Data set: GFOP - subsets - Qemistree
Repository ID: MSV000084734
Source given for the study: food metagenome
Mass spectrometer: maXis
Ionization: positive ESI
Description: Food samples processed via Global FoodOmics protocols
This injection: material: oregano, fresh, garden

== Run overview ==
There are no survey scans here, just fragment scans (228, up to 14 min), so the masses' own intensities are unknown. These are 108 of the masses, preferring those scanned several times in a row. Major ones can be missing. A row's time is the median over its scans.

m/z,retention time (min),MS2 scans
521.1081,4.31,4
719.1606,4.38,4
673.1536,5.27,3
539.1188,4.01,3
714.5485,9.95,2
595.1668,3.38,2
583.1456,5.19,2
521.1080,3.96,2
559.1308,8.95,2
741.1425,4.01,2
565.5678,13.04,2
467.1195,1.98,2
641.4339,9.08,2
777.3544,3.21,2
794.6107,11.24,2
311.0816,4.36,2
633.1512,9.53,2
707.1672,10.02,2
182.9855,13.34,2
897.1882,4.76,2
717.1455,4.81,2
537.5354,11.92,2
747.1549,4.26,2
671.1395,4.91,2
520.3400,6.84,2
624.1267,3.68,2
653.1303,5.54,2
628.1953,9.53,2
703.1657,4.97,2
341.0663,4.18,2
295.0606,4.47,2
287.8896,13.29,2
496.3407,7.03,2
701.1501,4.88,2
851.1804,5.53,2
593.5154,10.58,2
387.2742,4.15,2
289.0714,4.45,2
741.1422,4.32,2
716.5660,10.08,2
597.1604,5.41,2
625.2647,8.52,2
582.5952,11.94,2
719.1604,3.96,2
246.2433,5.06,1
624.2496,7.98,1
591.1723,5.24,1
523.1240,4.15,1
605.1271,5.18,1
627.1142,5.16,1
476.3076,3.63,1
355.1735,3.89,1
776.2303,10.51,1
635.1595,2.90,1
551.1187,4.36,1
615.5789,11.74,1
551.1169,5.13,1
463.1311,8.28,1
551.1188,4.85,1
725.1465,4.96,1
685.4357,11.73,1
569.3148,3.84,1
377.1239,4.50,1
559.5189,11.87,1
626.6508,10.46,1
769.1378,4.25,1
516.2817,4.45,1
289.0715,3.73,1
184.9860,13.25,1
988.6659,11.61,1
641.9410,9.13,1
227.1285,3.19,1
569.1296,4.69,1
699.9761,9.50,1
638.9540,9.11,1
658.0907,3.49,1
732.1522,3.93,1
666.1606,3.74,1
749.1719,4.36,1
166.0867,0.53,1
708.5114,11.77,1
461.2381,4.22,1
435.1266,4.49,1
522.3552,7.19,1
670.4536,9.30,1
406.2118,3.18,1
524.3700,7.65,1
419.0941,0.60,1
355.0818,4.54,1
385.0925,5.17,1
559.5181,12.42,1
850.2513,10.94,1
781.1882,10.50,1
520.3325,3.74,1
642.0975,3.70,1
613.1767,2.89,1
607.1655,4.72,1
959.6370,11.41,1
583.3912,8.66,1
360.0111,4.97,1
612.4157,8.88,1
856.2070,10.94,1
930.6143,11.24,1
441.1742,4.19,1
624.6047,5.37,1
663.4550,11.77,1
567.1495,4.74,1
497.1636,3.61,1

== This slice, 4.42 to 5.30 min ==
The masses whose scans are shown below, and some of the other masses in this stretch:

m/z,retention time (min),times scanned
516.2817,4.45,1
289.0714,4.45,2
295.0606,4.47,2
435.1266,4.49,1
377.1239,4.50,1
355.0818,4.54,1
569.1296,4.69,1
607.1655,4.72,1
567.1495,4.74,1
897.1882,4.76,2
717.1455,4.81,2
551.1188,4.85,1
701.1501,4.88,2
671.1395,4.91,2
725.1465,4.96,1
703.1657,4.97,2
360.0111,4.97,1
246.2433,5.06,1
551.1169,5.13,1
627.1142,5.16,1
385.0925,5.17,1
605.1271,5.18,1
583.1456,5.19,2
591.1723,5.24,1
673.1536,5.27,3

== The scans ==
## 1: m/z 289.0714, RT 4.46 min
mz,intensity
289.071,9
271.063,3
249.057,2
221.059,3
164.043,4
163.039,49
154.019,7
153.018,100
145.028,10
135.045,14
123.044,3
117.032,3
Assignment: C15H12O6, seen as [M+H]+. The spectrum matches Eriodictyol, O=C1CC(c2ccc(O)c(O)c2)Oc2cc(O)cc(O)c21 (MSI level 2). Alternative with the same formula: O=C1c2cc(O)cc(O)c2OCC1c1ccc(O)c(O)c1.
Annotated peaks: 289.071 C15H13O6+ precursor | 163.039 C9H7O3+ loss of C6H6O3 | 153.018 C7H5O4+ loss of C8H8O2 | 135.045 C8H7O2+ loss of C7H6O4 | 123.044 C7H7O2+ loss of C8H6O4

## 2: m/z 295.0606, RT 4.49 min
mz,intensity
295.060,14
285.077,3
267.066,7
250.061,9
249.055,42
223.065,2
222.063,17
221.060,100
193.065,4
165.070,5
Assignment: The ion is C17H11O5+. Estimated probability 1.00.
Annotated peaks: 295.060 C17H11O5+ precursor | 267.066 C16H11O4+ loss of CO | 249.055 C16H9O3+ loss of CH2O2 | 221.060 C15H9O2+ loss of C2H2O3 | 165.070 C13H9+ loss of C4H2O5

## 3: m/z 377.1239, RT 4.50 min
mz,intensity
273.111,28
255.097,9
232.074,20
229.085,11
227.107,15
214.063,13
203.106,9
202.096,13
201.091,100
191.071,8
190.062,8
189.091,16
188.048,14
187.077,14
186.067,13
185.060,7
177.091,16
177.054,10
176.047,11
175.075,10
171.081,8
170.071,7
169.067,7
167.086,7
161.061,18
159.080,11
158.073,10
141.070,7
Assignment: Ion C19H21O8+, likely [M+H]+ of C19H20O8; structure open. Estimated probability 0.77.
Annotated peaks: 232.074 C13H12O4+• | 227.107 C15H15O2+ loss of C4H6O6 | 214.063 C13H10O3+• | 203.106 C13H15O2+ loss of C6H6O6 | 201.091 C13H13O2+ loss of C6H8O6 | 191.071 C11H11O3+ loss of C8H10O5 | 189.091 C12H13O2+ loss of C7H8O6 | 188.048 C11H8O3+• | 185.060 C12H9O2+ loss of C7H12O6 | 177.091 C11H13O2+ | 177.054 C10H9O3+ | 176.047 C10H8O3+• | 175.075 C11H11O2+ | 171.081 C12H11O+ | 167.086 C13H11+ | 159.080 C11H11O+ | 141.070 C11H9+

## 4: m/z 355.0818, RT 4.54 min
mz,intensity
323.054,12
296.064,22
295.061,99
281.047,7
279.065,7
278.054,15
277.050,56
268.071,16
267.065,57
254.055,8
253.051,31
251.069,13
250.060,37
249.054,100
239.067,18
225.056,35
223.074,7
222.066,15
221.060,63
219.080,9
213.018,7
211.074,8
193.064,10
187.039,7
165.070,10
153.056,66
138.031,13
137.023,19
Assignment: Ion formula probably C19H15O7+. Estimated probability 0.67.
Annotated peaks: 323.054 C18H11O6+ loss of CH4O | 295.061 C17H11O5+ loss of C2H4O2 | 279.065 C17H11O4+ loss of C2H4O3 | 277.050 C17H9O4+ loss of C2H6O3 | 267.065 C16H11O4+ loss of C3H4O3 | 249.054 C16H9O3+ loss of C3H6O4 | 225.056 C14H9O3+ loss of C5H6O4 | 221.060 C15H9O2+ loss of C4H6O5 | 219.080 C16H11O+ loss of C3H4O6 | 187.039 C11H7O3+ loss of C8H8O4 | 165.070 C13H9+ loss of C6H6O7 | 153.056 C8H9O3+ | 138.031 C7H6O3+•

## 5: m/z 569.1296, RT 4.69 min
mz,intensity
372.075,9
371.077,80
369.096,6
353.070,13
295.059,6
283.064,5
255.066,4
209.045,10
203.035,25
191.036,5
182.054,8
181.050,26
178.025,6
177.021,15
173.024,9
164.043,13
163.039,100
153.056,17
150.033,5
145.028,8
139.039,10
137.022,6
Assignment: Ion formula probably C28H25O13+. Estimated probability 0.66.
Annotated peaks: 371.077 C19H15O8+ loss of C9H10O5 | 255.066 C15H11O4+ | 209.045 C10H9O5+ | 203.035 C11H7O4+ | 181.050 C9H9O4+ | 163.039 C9H7O3+ | 153.056 C8H9O3+ | 145.028 C9H5O2+ | 139.039 C7H7O3+

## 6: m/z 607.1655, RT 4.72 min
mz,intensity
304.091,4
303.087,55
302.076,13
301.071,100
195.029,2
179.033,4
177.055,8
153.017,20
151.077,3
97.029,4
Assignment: The ion is C28H31O15+. Estimated probability 0.96.
Annotated peaks: 303.087 C16H15O6+ | 301.071 C16H13O6+ | 177.055 C10H9O3+

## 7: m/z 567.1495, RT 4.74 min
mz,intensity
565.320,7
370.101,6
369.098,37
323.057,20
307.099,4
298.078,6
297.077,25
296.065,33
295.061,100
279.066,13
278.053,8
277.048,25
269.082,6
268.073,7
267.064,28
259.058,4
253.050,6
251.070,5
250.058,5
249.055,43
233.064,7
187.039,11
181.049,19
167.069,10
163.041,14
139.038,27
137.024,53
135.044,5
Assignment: [M+H]+ of C29H26O12; a weak lead is CCOC(=O)C1c2c(C=CC(=O)OC(Cc3ccc(O)c(O)c3)C(=O)O)ccc(O)c2OC1c1ccc(O)c(O)c1 or something close to it. Estimated probability 0.50. Class: 2-arylbenzofuran flavonoids.
Structure candidates for C29H26O12 [M+H]+, most likely first: CCOC(=O)C1c2c(C=CC(=O)OC(Cc3ccc(O)c(O)c3)C(=O)O)ccc(O)c2OC1c1ccc(O)c(O)c1 (34%) | Dimethyl Lithospermate, COC(=O)C(Cc1ccc(O)c(O)c1)OC(=O)C=Cc1ccc(O)c2c1C(C(=O)OC)C(c1ccc(O)c(O)c1)O2 (19%) | CCOC(=O)C1Oc2c(C=CC(=O)OC(Cc3ccc(O)c(O)c3)C(=O)O)ccc(O)c2C1c1ccc(O)c(O)c1 (6%) | something else (41%)
Annotated peaks: 369.098 C20H17O7+ loss of C9H10O5 | 323.057 C18H11O6+ | 297.077 C17H13O5+ | 295.061 C17H11O5+ | 279.066 C17H11O4+ | 269.082 C16H13O4+ | 253.050 C15H9O4+ | 251.070 C16H11O3+ | 249.055 C16H9O3+ | 187.039 C11H7O3+ | 181.049 C9H9O4+ | 137.024 C7H5O3+ | 135.044 C8H7O2+

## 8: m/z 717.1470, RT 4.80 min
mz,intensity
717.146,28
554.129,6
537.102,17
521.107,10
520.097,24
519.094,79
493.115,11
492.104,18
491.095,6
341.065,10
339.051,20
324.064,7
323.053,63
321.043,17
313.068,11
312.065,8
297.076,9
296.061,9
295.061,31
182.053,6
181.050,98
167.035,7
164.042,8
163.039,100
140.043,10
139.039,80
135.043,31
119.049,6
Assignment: Ion C36H29O16+, likely [M+H]+ of C36H28O16; structure open. Estimated probability 0.91.
Annotated peaks: 717.146 C36H29O16+ precursor | 537.102 C27H21O12+ loss of C9H8O4 | 521.107 C27H21O11+ loss of C9H8O5 | 519.094 C27H19O11+ loss of C9H10O5 | 493.115 C26H21O10+ | 341.065 C18H13O7+ | 339.051 C18H11O7+ | 297.076 C17H13O5+ | 295.061 C17H11O5+ | 181.050 C9H9O4+ | 163.039 C9H7O3+ | 139.039 C7H7O3+ | 119.049 C8H7O+

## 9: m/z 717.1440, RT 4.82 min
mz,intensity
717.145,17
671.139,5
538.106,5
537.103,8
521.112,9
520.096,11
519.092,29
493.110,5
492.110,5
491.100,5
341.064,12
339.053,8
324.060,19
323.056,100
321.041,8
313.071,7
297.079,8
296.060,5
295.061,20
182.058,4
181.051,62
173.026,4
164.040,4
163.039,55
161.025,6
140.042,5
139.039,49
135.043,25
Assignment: Ion C36H29O16+, likely [M+H]+ of C36H28O16; structure open. Estimated probability 0.92.
Annotated peaks: 717.145 C36H29O16+ precursor | 671.139 C35H27O14+ loss of CH2O2 | 537.103 C27H21O12+ loss of C9H8O4 | 519.092 C27H19O11+ loss of C9H10O5 | 493.110 C33H17O5+ | 491.100 C26H19O10+ | 323.056 C18H11O6+ | 313.071 C17H13O6+ | 295.061 C17H11O5+ | 181.051 C9H9O4+ | 163.039 C9H7O3+ | 139.039 C7H7O3+

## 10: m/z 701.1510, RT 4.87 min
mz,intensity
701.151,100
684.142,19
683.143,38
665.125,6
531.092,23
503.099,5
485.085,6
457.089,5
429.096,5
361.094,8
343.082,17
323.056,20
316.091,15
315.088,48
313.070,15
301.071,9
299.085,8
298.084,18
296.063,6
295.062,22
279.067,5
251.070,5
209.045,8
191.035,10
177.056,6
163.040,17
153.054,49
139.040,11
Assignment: Ion formula probably C36H29O15+. Estimated probability 0.89.
Annotated peaks: 701.151 C36H29O15+ precursor | 683.143 C36H27O14+ loss of H2O | 531.092 C28H19O11+ loss of C8H10O4 | 503.099 C27H19O10+ loss of C9H10O5 | 429.096 C25H17O7+ | 361.094 C18H17O8+ | 343.082 C18H15O7+ | 323.056 C18H11O6+ | 315.088 C17H15O6+ | 313.070 C17H13O6+ | 301.071 C16H13O6+ | 298.084 C17H14O5+• | 295.062 C17H11O5+ | 279.067 C17H11O4+ | 251.070 C16H11O3+ | 209.045 C10H9O5+ | 191.035 C10H7O4+ | 177.056 C10H9O3+ | 163.040 C9H7O3+ | 153.054 C8H9O3+ | 139.040 C7H7O3+

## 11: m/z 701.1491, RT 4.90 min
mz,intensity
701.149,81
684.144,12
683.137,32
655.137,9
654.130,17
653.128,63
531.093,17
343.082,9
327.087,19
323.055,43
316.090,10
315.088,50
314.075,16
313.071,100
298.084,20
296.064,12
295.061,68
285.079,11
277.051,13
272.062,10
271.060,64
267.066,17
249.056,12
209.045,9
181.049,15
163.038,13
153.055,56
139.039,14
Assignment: Ion formula probably C36H29O15+. This scan alone may not settle the call. Estimated probability 0.87.
Annotated peaks: 701.149 C36H29O15+ precursor | 653.128 C35H25O13+ loss of CH4O2 | 531.093 C28H19O11+ loss of C8H10O4 | 343.082 C18H15O7+ | 327.087 C18H15O6+ | 323.055 C18H11O6+ | 315.088 C17H15O6+ | 313.071 C17H13O6+ | 298.084 C17H14O5+• | 295.061 C17H11O5+ | 271.060 C15H11O5+ | 267.066 C16H11O4+ | 249.056 C16H9O3+ | 209.045 C10H9O5+ | 181.049 C9H9O4+ | 163.038 C9H7O3+ | 153.055 C8H9O3+ | 139.039 C7H7O3+

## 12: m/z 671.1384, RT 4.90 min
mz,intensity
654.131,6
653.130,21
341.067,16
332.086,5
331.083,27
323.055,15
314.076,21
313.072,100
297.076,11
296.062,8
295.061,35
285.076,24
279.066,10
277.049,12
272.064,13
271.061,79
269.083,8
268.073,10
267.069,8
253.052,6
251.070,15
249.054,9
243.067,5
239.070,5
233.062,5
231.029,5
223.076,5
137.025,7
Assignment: Ion C35H27O14+, likely [M+H]+ of C35H26O14; structure open. Estimated probability 0.77.
Annotated peaks: 653.130 C35H25O13+ loss of H2O | 341.067 C18H13O7+ | 331.083 C17H15O7+ | 323.055 C18H11O6+ | 313.072 C17H13O6+ | 297.076 C17H13O5+ | 295.061 C17H11O5+ | 285.076 C16H13O5+ | 279.066 C17H11O4+ | 277.049 C17H9O4+ | 271.061 C15H11O5+ | 251.070 C16H11O3+ | 249.054 C16H9O3+ | 243.067 C14H11O4+ | 239.070 C15H11O3+ | 231.029 C12H7O5+ | 223.076 C15H11O2+

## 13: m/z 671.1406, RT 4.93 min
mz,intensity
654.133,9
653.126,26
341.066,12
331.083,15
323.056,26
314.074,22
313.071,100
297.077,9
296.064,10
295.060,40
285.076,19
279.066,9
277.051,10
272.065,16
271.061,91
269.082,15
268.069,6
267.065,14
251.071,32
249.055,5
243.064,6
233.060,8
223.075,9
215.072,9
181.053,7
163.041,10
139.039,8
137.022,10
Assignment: Ion C35H27O14+, likely [M+H]+ of C35H26O14; structure open. Estimated probability 0.77.
Annotated peaks: 341.066 C18H13O7+ | 331.083 C17H15O7+ | 323.056 C18H11O6+ | 313.071 C17H13O6+ | 297.077 C17H13O5+ | 295.060 C17H11O5+ | 285.076 C16H13O5+ | 279.066 C17H11O4+ | 277.051 C17H9O4+ | 271.061 C15H11O5+ | 269.082 C16H13O4+ | 267.065 C16H11O4+ | 251.071 C16H11O3+ | 249.055 C16H9O3+ | 233.060 C16H9O2+ | 223.075 C15H11O2+ | 139.039 C7H7O3+

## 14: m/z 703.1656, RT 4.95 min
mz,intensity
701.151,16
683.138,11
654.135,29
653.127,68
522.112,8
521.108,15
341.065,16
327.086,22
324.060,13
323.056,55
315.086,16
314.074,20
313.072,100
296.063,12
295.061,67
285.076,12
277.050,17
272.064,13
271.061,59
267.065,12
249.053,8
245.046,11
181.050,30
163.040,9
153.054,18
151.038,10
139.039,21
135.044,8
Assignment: Ion C36H31O15+, likely [M+H]+ of C36H30O15; structure open. Estimated probability 0.95. Class: 2-arylbenzofuran flavonoids.
Structure candidates for C36H30O15 [M+H]+, most likely first: O=C(C=Cc1ccc(O)c2c1C(C(=O)OC(Cc1ccc(O)cc1)C(=O)O)C(c1ccc(O)c(O)c1)O2)OC(Cc1ccc(O)c(O)c1)C(=O)O (18%) | O=C(C=Cc1ccc(O)c2c1C(C(=O)OC(Cc1ccc(O)c(O)c1)C(=O)O)C(c1ccc(O)c(O)c1)O2)OC(Cc1ccc(O)cc1)C(=O)O (in silico) (4%) | something else (78%)
Annotated peaks: 521.108 C27H21O11+ loss of C9H10O4 | 341.065 C18H13O7+ | 327.086 C18H15O6+ | 323.056 C18H11O6+ | 315.086 C17H15O6+ | 313.072 C17H13O6+ | 295.061 C17H11O5+ | 285.076 C16H13O5+ | 277.050 C17H9O4+ | 271.061 C15H11O5+ | 267.065 C16H11O4+ | 181.050 C9H9O4+ | 163.040 C9H7O3+ | 153.054 C8H9O3+ | 139.039 C7H7O3+ | 135.044 C8H7O2+

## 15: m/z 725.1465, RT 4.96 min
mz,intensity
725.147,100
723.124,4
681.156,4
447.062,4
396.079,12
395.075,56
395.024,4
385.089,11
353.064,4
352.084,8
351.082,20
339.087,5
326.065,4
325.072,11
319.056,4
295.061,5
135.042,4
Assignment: Elutes with scan 14, and the two masses fit one molecule, C36H30O15, as [M+H]+ there and [M+Na]+ here. [M+Na]+ of C36H30O15; a weak lead is O=CC(Cc1ccc(O)c(O)c1)OC(=O)C1c2c(C=CC(=O)OC(Cc3ccc(O)c(O)c3)C(=O)O)ccc(O)c2OC1c1ccc(O)c(O)c1 or something close to it. This ion alone may not settle the call. Estimated probability 0.51.
Annotated peaks: 725.147 C36H30NaO15+ precursor | 395.075 C19H16NaO8+ | 385.089 C18H18NaO8+ | 353.064 C17H14NaO7+ | 339.087 C19H15O6+ | 325.072 C18H13O6+ | 295.061 C17H11O5+ | 135.042 C6H8NaO2+

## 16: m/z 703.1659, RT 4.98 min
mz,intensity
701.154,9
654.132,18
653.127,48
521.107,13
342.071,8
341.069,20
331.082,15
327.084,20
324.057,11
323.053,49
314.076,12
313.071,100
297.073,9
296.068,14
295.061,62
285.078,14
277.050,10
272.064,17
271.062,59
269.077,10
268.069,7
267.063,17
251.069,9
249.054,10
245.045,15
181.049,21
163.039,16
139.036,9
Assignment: Elutes with scan 15, and the two masses fit one molecule, C36H30O15, as [M+Na]+ there and [M+H]+ here. So this ion is probably C36H31O15+.
Structure candidates for C36H30O15 [M+H]+, most likely first: O=C(C=Cc1ccc(O)c2c1C(C(=O)OC(Cc1ccc(O)cc1)C(=O)O)C(c1ccc(O)c(O)c1)O2)OC(Cc1ccc(O)c(O)c1)C(=O)O (18%) | O=C(C=Cc1ccc(O)c2c1C(C(=O)OC(Cc1ccc(O)c(O)c1)C(=O)O)C(c1ccc(O)c(O)c1)O2)OC(Cc1ccc(O)cc1)C(=O)O (in silico) (4%) | something else (78%)
Annotated peaks: 521.107 C27H21O11+ loss of C9H10O4 | 331.082 C17H15O7+ | 313.071 C17H13O6+ | 296.068 C17H12O5+• | 295.061 C17H11O5+ | 277.050 C17H9O4+ | 271.062 C15H11O5+ | 245.045 C13H9O5+ | 163.039 C9H7O3+

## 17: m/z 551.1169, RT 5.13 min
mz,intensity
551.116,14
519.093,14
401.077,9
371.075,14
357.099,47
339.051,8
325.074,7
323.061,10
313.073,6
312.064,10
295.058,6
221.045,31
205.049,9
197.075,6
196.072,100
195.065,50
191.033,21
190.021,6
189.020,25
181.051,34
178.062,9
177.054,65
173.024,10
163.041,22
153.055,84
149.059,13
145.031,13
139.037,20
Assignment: Ion formula probably C26H24NaO12+. Estimated probability 0.54.
Annotated peaks: 551.116 C26H24NaO12+ precursor | 519.093 C25H20NaO11+ loss of CH4O | 357.099 C19H17O7+ loss of C7H7NaO5 | 339.051 C18H11O7+ | 323.061 C11H15O11+ | 312.064 C17H12O6+• | 295.058 C15H12NaO5+ | 221.045 C11H9O5+ | 205.049 C11H9O4+ | 195.065 C10H11O4+ | 181.051 C9H9O4+ | 177.054 C10H9O3+ | 153.055 C8H9O3+ | 149.059 C9H9O2+ | 139.037 C5H8NaO3+

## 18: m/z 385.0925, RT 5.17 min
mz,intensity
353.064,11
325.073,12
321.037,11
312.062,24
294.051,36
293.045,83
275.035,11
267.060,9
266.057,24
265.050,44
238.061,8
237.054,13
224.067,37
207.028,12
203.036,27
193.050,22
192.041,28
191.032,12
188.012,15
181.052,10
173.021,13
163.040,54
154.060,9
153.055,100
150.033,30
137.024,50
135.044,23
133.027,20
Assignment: Ion formula probably C20H17O8+. Estimated probability 0.80.
Annotated peaks: 312.062 C17H12O6+• | 293.045 C17H9O5+ loss of C3H8O3 | 265.050 C16H9O4+ loss of C4H8O4 | 237.054 C15H9O3+ loss of C5H8O5 | 224.067 C11H12O5+• | 193.050 C10H9O4+ loss of C10H8O4 | 192.041 C10H8O4+• | 163.040 C9H7O3+ | 153.055 C8H9O3+ | 137.024 C7H5O3+ | 135.044 C8H7O2+

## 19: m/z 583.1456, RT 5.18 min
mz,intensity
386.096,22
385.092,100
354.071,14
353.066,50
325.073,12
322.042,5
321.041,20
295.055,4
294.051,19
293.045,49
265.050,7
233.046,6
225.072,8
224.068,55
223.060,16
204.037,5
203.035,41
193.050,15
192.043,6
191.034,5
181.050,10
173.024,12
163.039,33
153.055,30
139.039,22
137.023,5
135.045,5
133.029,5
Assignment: Ion C29H27O13+, likely [M+H]+ of C29H26O13; structure open. Estimated probability 0.93.
Annotated peaks: 385.092 C20H17O8+ loss of C9H10O5 | 353.066 C19H13O7+ | 293.045 C17H9O5+ | 265.050 C16H9O4+ | 233.046 C12H9O5+ | 224.068 C11H12O5+• | 223.060 C11H11O5+ | 203.035 C11H7O4+ | 193.050 C10H9O4+ | 191.034 C10H7O4+ | 181.050 C9H9O4+ | 163.039 C9H7O3+ | 153.055 C8H9O3+ | 139.039 C7H7O3+ | 137.023 C7H5O3+ | 135.045 C8H7O2+ | 133.029 C8H5O2+

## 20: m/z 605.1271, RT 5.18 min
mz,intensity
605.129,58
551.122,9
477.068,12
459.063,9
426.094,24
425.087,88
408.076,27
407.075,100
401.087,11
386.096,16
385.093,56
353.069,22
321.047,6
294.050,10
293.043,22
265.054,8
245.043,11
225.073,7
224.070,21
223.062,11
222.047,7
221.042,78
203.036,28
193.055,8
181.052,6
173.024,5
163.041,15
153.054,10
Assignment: Elutes with scan 19, and the two masses fit one molecule, C29H26O13, as [M+H]+ there and [M+Na]+ here. So this ion is probably C29H26NaO13+.
Annotated peaks: 605.129 C29H26NaO13+ precursor | 551.122 C28H23O12+ loss of CH3NaO | 477.068 C21H17O13+ loss of C8H9Na | 401.087 C20H17O9+ | 385.093 C20H17O8+ | 321.047 C11H13O11+ | 294.050 C15H11NaO5+• | 293.043 C15H10NaO5+ | 265.054 C7H14NaO9+ | 245.043 C11H10NaO5+ | 221.042 C9H10NaO5+ | 153.054 C8H9O3+

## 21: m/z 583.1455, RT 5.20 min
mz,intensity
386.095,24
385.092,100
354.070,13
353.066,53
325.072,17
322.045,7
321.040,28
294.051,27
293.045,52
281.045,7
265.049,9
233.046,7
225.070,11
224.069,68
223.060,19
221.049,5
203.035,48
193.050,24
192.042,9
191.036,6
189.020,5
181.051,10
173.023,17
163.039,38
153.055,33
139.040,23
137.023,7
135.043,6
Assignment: Ion C29H27O13+, likely [M+H]+ of C29H26O13; structure open. Estimated probability 0.93.
Annotated peaks: 385.092 C20H17O8+ loss of C9H10O5 | 353.066 C19H13O7+ | 325.072 C18H13O6+ | 293.045 C17H9O5+ | 281.045 C16H9O5+ | 233.046 C12H9O5+ | 224.069 C11H12O5+• | 223.060 C11H11O5+ | 203.035 C11H7O4+ | 193.050 C10H9O4+ | 181.051 C9H9O4+ | 163.039 C9H7O3+ | 153.055 C8H9O3+ | 139.040 C7H7O3+ | 137.023 C7H5O3+ | 135.043 C8H7O2+

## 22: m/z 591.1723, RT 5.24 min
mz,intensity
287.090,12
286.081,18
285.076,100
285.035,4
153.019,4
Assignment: The ion is C28H31O14+. Estimated probability 0.98. Class: Flavonoids.
Annotated peaks: 285.076 C16H13O5+

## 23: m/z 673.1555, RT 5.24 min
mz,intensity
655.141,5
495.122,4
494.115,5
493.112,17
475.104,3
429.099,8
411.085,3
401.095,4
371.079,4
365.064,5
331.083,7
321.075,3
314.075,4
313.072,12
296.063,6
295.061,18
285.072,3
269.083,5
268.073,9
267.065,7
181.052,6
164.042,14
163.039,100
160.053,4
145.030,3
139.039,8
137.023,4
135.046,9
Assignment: Ion C35H29O14+, likely [M+H]+ of C35H28O14; structure open. This scan alone may not settle the call. Estimated probability 0.82.
Annotated peaks: 493.112 C26H21O10+ loss of C9H8O4 | 429.099 C25H17O7+ | 331.083 C17H15O7+ | 313.072 C17H13O6+ | 295.061 C17H11O5+ | 267.065 C16H11O4+ | 163.039 C9H7O3+ | 139.039 C7H7O3+

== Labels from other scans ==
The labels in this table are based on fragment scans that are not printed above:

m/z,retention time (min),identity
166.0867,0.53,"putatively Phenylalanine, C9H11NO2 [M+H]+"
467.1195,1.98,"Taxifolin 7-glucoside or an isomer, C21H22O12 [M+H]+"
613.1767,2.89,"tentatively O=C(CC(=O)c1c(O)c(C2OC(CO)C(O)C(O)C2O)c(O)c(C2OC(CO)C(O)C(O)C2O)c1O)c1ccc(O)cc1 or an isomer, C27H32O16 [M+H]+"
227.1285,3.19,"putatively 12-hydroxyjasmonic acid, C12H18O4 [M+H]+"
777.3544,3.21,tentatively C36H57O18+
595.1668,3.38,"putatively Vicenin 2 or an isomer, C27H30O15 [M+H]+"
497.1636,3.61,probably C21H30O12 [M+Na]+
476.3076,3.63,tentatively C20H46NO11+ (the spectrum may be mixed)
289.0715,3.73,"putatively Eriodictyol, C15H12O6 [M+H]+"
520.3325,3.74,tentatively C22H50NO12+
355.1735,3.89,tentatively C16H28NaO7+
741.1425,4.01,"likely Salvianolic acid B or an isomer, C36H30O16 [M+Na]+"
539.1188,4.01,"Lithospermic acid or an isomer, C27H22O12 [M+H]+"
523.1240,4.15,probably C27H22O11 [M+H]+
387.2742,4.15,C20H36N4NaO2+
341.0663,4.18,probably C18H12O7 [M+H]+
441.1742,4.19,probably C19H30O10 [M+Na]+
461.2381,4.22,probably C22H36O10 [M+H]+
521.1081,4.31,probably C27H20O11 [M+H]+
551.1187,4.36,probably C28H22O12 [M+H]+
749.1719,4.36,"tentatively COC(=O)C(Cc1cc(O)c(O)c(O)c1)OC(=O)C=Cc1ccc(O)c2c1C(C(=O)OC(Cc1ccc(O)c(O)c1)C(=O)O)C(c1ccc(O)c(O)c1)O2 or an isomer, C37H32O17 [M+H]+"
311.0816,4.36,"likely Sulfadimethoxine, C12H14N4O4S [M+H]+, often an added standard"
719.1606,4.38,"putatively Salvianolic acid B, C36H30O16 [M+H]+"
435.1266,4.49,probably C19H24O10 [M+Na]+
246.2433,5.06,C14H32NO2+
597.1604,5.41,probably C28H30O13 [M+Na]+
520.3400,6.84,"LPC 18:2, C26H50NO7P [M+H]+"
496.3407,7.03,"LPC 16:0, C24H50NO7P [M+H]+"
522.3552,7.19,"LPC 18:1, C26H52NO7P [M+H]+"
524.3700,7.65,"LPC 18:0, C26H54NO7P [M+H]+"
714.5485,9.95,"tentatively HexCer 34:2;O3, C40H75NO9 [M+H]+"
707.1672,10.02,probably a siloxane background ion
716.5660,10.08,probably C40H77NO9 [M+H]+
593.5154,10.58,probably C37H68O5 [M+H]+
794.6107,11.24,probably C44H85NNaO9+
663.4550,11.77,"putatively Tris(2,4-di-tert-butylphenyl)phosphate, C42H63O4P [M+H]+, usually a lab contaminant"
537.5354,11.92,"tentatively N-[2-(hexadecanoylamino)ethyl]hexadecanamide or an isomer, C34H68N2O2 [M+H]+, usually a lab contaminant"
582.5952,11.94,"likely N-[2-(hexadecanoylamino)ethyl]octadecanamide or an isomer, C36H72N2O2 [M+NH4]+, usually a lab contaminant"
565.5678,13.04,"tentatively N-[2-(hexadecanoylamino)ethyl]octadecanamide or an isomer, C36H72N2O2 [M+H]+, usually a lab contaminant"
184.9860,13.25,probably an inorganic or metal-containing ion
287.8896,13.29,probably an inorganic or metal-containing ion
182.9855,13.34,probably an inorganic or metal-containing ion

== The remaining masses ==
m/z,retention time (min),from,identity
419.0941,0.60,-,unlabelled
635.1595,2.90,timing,probably [M+Na]+ of the molecule that gives 613.1767 (C27H32O16)
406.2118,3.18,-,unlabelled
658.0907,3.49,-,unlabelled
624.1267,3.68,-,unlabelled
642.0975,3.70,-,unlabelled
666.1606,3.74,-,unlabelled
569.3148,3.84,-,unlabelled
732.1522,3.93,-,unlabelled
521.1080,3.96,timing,probably [M+H-H2O]+ of the molecule that gives 539.1188 (Lithospermic acid or an isomer)
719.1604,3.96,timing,probably [M+H]+ of the molecule that gives 741.1425 (likely Salvianolic acid B or an isomer)
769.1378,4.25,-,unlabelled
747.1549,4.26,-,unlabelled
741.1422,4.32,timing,probably [M+Na]+ of the molecule that gives 719.1606 (putatively Salvianolic acid B)
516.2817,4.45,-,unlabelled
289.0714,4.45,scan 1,"putatively Eriodictyol or an isomer, C15H12O6 [M+H]+"
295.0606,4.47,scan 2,C17H11O5+
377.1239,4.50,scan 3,probably C19H20O8 [M+H]+
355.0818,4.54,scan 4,tentatively C19H15O7+
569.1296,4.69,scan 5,tentatively C28H25O13+
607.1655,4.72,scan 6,C28H31O15+
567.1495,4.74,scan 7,"tentatively CCOC(=O)C1c2c(C=CC(=O)OC(Cc3ccc(O)c(O)c3)C(=O)O)ccc(O)c2OC1c1ccc(O)c(O)c1 or an isomer, C29H26O12 [M+H]+"
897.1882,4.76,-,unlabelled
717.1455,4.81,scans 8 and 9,probably C36H28O16 [M+H]+
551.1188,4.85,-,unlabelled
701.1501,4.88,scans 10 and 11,tentatively C36H29O15+
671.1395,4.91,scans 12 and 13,probably C35H26O14 [M+H]+
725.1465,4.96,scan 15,"tentatively O=CC(Cc1ccc(O)c(O)c1)OC(=O)C1c2c(C=CC(=O)OC(Cc3ccc(O)c(O)c3)C(=O)O)ccc(O)c2OC1c1ccc(O)c(O)c1 or an isomer, C36H30O15 [M+Na]+"
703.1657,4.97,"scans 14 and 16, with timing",probably [M+H]+ of the molecule that gives 725.1465 (C36H30O15)
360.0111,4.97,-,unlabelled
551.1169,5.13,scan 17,tentatively C26H24NaO12+
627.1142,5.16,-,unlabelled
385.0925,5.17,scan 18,tentatively C20H17O8+
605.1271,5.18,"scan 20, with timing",probably [M+Na]+ of the molecule that gives 583.1456 (C29H26O13)
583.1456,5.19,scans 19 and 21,probably C29H26O13 [M+H]+
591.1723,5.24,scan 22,C28H31O14+
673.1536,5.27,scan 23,probably C35H28O14 [M+H]+
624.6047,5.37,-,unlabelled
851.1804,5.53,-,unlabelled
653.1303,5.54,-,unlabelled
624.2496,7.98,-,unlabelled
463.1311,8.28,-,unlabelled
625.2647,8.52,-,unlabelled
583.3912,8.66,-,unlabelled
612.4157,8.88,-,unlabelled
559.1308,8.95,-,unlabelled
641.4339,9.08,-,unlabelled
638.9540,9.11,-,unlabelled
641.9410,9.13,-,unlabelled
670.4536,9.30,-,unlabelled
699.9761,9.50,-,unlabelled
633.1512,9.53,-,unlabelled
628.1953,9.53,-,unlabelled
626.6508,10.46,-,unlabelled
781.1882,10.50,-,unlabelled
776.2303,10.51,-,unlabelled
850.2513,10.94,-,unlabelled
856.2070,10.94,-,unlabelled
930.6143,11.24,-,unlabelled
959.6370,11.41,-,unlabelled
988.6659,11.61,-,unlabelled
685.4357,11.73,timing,"probably [M+Na]+ of the molecule that gives 663.4550 (putatively Tris(2,4-di-tert-butylphenyl)phosphate), usually a lab contaminant"
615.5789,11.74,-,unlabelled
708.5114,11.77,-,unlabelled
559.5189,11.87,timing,"probably [M+Na]+ of the molecule that gives 537.5354 (tentatively N-[2-(hexadecanoylamino)ethyl]hexadecanamide or an isomer), usually a lab contaminant"
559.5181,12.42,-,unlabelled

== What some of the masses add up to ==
- At 2.89 min, 2 masses probably come from one molecule, tentatively O=C(CC(=O)c1c(O)c(C2OC(CO)C(O)C(O)C2O)c(O)c(C2OC(CO)C(O)C(O)C2O)c1O)c1ccc(O)cc1 or an isomer (C27H32O16): 613.1767 [M+H]+ and 635.1595 [M+Na]+.
- At 4.01 min, 2 masses probably come from one molecule, likely Salvianolic acid B or an isomer (C36H30O16): 741.1425 [M+Na]+ and 719.1604 [M+H]+.
- At 4.01 min, 2 masses probably come from one molecule, Lithospermic acid or an isomer (C27H22O12): 539.1188 [M+H]+ and 521.1080 [M+H-H2O]+.
- At 4.38 min, 2 masses probably come from one molecule, putatively Salvianolic acid B (C36H30O16): 719.1606 [M+H]+ and 741.1422 [M+Na]+.
- At 4.96 min, 2 masses probably come from one molecule, tentatively O=CC(Cc1ccc(O)c(O)c1)OC(=O)C1c2c(C=CC(=O)OC(Cc3ccc(O)c(O)c3)C(=O)O)ccc(O)c2OC1c1ccc(O)c(O)c1 or an isomer (C36H30O15): 725.1465 [M+Na]+ and 703.1657 [M+H]+.
- At 5.19 min, 2 masses probably come from one molecule, C29H26O13: 583.1456 [M+H]+ and 605.1271 [M+Na]+.
- At 11.77 min, 2 masses probably come from one molecule, putatively Tris(2,4-di-tert-butylphenyl)phosphate (C42H63O4P), usually a lab contaminant: 663.4550 [M+H]+ and 685.4357 [M+Na]+.
- At 11.92 min, 2 masses probably come from one molecule, tentatively N-[2-(hexadecanoylamino)ethyl]hexadecanamide or an isomer (C34H68N2O2), usually a lab contaminant: 537.5354 [M+H]+ and 559.5189 [M+Na]+.